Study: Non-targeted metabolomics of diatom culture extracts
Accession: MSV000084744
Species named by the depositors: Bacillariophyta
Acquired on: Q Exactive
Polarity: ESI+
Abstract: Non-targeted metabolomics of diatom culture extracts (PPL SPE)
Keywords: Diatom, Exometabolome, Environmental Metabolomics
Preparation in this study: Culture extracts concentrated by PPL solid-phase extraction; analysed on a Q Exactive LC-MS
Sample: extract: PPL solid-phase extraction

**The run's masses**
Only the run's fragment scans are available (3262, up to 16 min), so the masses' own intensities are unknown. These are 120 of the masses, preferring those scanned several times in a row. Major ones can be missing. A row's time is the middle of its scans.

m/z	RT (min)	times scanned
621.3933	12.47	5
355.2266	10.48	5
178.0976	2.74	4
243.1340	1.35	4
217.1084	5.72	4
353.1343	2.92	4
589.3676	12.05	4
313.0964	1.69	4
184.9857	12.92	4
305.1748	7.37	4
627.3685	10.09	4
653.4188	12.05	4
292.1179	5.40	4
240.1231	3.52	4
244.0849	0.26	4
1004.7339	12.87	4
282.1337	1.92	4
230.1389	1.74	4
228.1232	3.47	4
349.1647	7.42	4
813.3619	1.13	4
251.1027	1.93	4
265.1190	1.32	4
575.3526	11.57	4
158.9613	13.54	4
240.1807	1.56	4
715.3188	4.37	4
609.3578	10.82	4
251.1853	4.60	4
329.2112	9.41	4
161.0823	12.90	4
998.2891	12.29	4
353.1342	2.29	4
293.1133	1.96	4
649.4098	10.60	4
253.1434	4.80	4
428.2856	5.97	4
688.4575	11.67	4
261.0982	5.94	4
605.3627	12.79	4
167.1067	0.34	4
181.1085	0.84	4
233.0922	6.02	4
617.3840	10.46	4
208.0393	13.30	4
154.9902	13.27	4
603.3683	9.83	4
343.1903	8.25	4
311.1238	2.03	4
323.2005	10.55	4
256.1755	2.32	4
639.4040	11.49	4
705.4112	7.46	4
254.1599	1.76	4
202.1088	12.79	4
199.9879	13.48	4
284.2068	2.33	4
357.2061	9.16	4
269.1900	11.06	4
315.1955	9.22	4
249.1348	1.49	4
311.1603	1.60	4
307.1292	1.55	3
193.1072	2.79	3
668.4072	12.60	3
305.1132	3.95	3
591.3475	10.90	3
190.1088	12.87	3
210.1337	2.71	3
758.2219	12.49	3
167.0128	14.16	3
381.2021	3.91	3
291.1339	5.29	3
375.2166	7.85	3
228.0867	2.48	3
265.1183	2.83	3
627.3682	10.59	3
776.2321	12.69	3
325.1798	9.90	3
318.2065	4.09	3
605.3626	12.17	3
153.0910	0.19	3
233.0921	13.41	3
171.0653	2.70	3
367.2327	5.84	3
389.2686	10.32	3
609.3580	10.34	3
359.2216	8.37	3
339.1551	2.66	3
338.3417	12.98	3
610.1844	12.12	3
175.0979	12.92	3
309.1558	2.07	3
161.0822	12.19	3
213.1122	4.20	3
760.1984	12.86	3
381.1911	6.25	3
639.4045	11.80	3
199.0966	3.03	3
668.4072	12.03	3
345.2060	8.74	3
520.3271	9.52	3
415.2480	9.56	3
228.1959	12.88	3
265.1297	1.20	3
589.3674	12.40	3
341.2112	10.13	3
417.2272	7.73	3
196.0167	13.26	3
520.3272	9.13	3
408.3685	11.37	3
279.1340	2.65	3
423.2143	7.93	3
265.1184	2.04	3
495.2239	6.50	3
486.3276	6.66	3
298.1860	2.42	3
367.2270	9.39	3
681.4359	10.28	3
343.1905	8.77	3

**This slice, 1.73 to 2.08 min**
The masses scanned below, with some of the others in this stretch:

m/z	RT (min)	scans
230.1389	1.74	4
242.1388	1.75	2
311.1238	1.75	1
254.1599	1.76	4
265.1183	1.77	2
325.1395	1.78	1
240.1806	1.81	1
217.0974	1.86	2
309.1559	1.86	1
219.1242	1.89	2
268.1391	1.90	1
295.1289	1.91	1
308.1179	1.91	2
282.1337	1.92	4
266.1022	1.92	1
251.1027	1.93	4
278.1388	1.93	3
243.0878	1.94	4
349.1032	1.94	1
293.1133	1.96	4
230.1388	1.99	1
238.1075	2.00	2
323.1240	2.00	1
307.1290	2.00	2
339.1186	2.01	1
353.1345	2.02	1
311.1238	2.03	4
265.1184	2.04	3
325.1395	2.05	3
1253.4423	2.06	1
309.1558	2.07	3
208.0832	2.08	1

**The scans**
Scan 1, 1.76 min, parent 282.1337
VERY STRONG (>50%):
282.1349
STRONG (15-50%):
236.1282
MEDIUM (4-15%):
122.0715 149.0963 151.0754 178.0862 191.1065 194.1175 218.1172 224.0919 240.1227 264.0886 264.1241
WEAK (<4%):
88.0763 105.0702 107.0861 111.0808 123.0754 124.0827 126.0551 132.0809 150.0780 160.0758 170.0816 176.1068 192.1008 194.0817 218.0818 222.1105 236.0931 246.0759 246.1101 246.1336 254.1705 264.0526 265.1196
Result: Assigned product ions: 236.1282 C13H18NO3+, 224.0919 C11H14NO4+, 178.0862 C10H12NO2+. C14H20NO5+; most likely C14H19NO5 as [M+H]+. No structure assigned. (p = 0.92)

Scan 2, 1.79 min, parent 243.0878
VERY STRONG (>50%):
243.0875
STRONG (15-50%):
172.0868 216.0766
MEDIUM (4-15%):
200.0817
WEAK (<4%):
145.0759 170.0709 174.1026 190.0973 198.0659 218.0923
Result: Putatively lumichrome (C12H10N4O2, [M+H]+): Cc1cc2nc3nc(O)nc(O)c3nc2cc1C. Belongs to Organoheterocyclic compounds / Pteridines and derivatives.

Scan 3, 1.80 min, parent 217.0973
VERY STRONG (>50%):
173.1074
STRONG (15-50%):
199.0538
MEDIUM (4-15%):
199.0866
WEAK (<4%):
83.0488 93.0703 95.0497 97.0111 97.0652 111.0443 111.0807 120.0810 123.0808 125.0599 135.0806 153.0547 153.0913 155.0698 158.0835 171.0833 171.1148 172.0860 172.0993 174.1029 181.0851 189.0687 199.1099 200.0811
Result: Precursor loses CO2 to 173.1074. Ranked ion formulas (unconfirmed): C12H13N2O2+, score 0.90. The first would be C12H12N2O2 as [M+H]+. If C12H13N2O2+: assigned product ions: 199.0866 C12H11N2O+, 173.1074 C11H13N2+.

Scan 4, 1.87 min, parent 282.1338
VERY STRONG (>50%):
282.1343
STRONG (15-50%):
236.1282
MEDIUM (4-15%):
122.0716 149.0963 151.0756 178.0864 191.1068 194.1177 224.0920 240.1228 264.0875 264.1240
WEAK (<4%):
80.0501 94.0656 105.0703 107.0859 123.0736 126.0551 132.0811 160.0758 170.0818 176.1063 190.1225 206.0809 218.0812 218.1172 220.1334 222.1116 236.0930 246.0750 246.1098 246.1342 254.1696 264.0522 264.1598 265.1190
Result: Assigned ions: 236.1282 C13H18NO3+, 224.0920 C11H14NO4+, 178.0864 C10H12NO2+. C14H20NO5+; most likely C14H19NO5 as [M+H]+. No structure assigned. (p = 0.92).
Structure candidates for C14H19NO5 [M+H]+, most likely first: CC(=O)C=CC=C(C)C1CNC(C(=O)O)C1CC(=O)O (in silico): 0.22 | other: 0.78

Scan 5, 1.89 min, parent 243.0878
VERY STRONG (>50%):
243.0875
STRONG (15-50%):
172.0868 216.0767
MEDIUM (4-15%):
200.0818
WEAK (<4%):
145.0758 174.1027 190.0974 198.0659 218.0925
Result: Losses: CHN (hydrogen cyanide) to 216.0767. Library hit: lumichrome; C12H10N4O2; [M+H]+; Cc1cc2nc3nc(O)nc(O)c3nc2cc1C. Belongs to Organoheterocyclic compounds > Pteridines and derivatives.

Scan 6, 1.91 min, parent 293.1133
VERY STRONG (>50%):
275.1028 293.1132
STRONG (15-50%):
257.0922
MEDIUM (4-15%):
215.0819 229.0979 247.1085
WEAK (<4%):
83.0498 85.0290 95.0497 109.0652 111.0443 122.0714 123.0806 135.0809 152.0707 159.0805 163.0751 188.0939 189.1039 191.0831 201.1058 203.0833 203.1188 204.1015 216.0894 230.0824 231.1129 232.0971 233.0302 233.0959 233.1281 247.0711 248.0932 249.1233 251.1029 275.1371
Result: Assigned product ions: 275.1028 C14H15N2O4+, 257.0922 C14H13N2O3+, 247.1085 C13H15N2O3+, 231.1129 C13H15N2O2+, 229.0979 C13H13N2O2+, 215.0819 C12H11N2O2+. Composition C14H17N2O5+; not identified further. (p = 1.00)

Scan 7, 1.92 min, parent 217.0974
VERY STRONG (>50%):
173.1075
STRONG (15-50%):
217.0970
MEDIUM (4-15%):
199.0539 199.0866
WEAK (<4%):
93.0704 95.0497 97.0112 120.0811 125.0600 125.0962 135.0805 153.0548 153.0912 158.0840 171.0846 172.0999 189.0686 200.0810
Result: Fragment formulas: 199.0866 C12H11N2O+, 173.1075 C11H13N2+. C12H13N2O2+; most likely C12H12N2O2 as [M+H]+. No structure assigned. (p = 0.89)

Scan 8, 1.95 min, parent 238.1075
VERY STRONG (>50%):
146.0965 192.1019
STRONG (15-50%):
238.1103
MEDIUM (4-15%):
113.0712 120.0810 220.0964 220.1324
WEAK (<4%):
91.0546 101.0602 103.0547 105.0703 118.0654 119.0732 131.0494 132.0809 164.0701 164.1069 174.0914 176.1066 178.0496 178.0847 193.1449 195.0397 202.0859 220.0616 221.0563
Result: Assigned product ions: 220.0964 C12H14NO3+, 192.1019 C11H14NO2+, 146.0965 C10H12N+. C12H16NO4+; most likely C12H15NO4 as [M+H]+. No structure assigned. (p = 0.98) Likely class: Carboxylic acids and derivatives.

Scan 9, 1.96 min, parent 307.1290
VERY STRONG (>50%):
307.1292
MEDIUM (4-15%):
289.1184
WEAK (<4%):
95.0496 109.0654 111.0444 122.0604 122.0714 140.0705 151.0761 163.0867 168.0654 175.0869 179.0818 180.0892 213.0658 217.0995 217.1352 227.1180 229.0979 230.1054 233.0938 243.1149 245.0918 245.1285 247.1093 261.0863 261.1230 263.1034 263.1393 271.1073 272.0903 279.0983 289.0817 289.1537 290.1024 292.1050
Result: Peaks explained: 289.1184 C15H17N2O4+, 245.1285 C14H17N2O2+. Composition C15H19N2O5+; not identified further. (p = 1.00)

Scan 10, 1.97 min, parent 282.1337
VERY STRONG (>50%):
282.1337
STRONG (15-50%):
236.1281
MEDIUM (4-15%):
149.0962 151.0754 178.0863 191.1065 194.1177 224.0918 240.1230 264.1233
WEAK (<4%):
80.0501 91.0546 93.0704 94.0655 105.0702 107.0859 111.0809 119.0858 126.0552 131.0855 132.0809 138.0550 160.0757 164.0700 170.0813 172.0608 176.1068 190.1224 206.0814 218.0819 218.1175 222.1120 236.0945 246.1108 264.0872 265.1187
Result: Assigned ions: 264.1233 C14H18NO4+, 236.1281 C13H18NO3+, 224.0918 C11H14NO4+, 194.1177 C11H16NO2+, 178.0863 C10H12NO2+, 151.0754 C9H11O2+. C14H20NO5+; most likely C14H19NO5 as [M+H]+. No structure assigned. (p = 0.95). Likely class: Carboxylic acids and derivatives.
Structure candidates for C14H19NO5 [M+H]+, most likely first: CC(=O)C=CC=C(C)C1CNC(C(=O)O)C1CC(=O)O (in silico): 0.22 | other: 0.78

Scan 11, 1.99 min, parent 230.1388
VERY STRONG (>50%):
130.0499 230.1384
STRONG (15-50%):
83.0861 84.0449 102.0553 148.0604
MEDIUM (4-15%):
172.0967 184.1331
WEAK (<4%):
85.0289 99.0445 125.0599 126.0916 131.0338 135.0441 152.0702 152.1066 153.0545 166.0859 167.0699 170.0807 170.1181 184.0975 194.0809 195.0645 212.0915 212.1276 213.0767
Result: Peaks explained: 148.0604 C5H10NO4+, 130.0499 C5H8NO3+, 102.0553 C4H8NO2+, 84.0449 C4H6NO+. Level 2: C11H19NO4 | [M+H]+ | O=C(O)CCC(NC1CCCCC1)C(=O)O

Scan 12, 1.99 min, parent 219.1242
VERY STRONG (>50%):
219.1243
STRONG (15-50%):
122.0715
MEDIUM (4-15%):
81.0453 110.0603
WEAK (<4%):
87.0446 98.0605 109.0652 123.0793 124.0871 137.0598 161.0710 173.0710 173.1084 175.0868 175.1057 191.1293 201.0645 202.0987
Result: Peaks explained: 122.0715 C6H8N3+, 81.0453 C4H5N2+. Composition C11H15N4O+; not identified further. (p = 1.00) Likely class: Diazines.

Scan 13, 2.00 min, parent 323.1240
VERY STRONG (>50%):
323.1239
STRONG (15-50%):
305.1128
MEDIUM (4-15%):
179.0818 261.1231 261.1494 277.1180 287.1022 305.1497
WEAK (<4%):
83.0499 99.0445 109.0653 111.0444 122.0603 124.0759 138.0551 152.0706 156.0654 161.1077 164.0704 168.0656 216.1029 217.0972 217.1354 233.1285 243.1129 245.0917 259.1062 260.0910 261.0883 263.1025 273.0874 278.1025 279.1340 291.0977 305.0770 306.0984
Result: Assigned ions: 305.1128 C15H17N2O5+, 261.1231 C14H17N2O3+. Composition C15H19N2O6+; not identified further. (p = 0.99)

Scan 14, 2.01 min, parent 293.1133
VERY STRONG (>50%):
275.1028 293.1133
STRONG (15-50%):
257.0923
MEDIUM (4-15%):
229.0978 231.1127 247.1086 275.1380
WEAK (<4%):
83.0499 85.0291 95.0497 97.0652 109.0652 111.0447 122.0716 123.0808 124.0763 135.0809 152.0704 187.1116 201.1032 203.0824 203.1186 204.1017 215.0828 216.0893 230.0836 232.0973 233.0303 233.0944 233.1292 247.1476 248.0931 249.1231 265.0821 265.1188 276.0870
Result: Fragments: 275.1028 C14H15N2O4+, 257.0923 C14H13N2O3+, 247.1086 C13H15N2O3+, 229.0978 C13H13N2O2+. Composition C14H17N2O5+; not identified further. (p = 1.00)

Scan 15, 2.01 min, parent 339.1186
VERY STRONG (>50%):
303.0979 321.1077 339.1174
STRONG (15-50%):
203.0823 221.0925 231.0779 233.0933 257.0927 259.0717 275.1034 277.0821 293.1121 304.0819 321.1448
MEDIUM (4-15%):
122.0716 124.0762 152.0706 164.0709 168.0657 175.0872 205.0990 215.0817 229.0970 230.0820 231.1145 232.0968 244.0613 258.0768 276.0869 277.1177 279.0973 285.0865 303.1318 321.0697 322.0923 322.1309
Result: Peaks explained: 321.1077 C15H17N2O6+, 303.0979 C15H15N2O5+, 277.0821 C13H13N2O5+, 275.1034 C14H15N2O4+, 259.0717 C13H11N2O4+, 257.0927 C14H13N2O3+. C15H19N2O7+; most likely C15H18N2O7 as [M+H]+. No structure assigned. (p = 0.71)

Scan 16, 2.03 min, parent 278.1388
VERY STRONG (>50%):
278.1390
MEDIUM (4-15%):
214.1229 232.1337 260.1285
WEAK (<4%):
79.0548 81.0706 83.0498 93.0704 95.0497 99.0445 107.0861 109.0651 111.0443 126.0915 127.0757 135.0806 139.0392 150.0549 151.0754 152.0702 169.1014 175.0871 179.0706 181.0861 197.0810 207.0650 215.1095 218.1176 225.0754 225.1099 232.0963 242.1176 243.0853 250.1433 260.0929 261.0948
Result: Assigned ions: 260.1285 C15H18NO3+, 242.1176 C15H16NO2+, 232.1337 C14H18NO2+, 214.1229 C14H16NO+. Composition C15H20NO4+; not identified further. (p = 0.98)

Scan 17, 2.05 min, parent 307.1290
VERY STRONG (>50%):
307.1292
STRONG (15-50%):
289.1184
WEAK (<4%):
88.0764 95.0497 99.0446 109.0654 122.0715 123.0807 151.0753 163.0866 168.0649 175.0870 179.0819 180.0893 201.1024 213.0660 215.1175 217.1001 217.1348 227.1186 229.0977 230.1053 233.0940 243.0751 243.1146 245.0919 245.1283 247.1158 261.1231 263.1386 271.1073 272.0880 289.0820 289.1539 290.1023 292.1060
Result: Fragment formulas: 289.1184 C15H17N2O4+, 261.1231 C14H17N2O3+, 245.1283 C14H17N2O2+, 179.0819 C9H11N2O2+. Composition C15H19N2O5+; not identified further. (p = 1.00)

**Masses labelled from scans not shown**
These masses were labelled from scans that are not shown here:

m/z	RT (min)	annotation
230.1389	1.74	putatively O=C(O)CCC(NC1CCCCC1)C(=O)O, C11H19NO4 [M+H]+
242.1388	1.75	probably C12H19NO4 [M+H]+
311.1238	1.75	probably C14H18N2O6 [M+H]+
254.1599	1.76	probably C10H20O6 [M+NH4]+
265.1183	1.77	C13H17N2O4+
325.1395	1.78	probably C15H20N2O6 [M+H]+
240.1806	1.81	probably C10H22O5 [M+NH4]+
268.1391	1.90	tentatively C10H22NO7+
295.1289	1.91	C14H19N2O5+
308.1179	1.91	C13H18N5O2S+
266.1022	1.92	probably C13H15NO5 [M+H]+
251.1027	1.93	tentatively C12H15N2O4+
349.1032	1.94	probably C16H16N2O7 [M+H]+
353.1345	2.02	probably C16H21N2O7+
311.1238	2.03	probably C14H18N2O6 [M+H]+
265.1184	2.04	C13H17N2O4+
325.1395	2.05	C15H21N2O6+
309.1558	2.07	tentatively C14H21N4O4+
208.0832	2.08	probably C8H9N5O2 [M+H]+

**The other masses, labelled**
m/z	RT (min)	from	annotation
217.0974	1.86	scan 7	probably C12H12N2O2 [M+H]+
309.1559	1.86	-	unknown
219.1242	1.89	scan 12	C11H15N4O+
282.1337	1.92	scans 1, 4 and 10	probably C14H19NO5 [M+H]+
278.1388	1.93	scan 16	C15H20NO4+
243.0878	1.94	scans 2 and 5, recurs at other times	putatively lumichrome, C12H10N4O2 [M+H]+ (perhaps background, or a peak's tail)
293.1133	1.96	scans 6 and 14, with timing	probably [M+H-H2O]+ of the molecule that gives 311.1238 (C14H18N2O6)
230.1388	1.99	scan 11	putatively O=C(O)CCC(NC1CCCCC1)C(=O)O, C11H19NO4 [M+H]+
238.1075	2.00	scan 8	probably C12H15NO4 [M+H]+
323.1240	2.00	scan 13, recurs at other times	C15H19N2O6+ (perhaps background, or a peak's tail)
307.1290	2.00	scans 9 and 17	C15H19N2O5+
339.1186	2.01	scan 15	probably C15H18N2O7 [M+H]+
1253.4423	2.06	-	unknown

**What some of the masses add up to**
- At 2.03 min, 2 masses probably come from one molecule, C14H18N2O6: 311.1238 [M+H]+ and 293.1133 [M+H-H2O]+.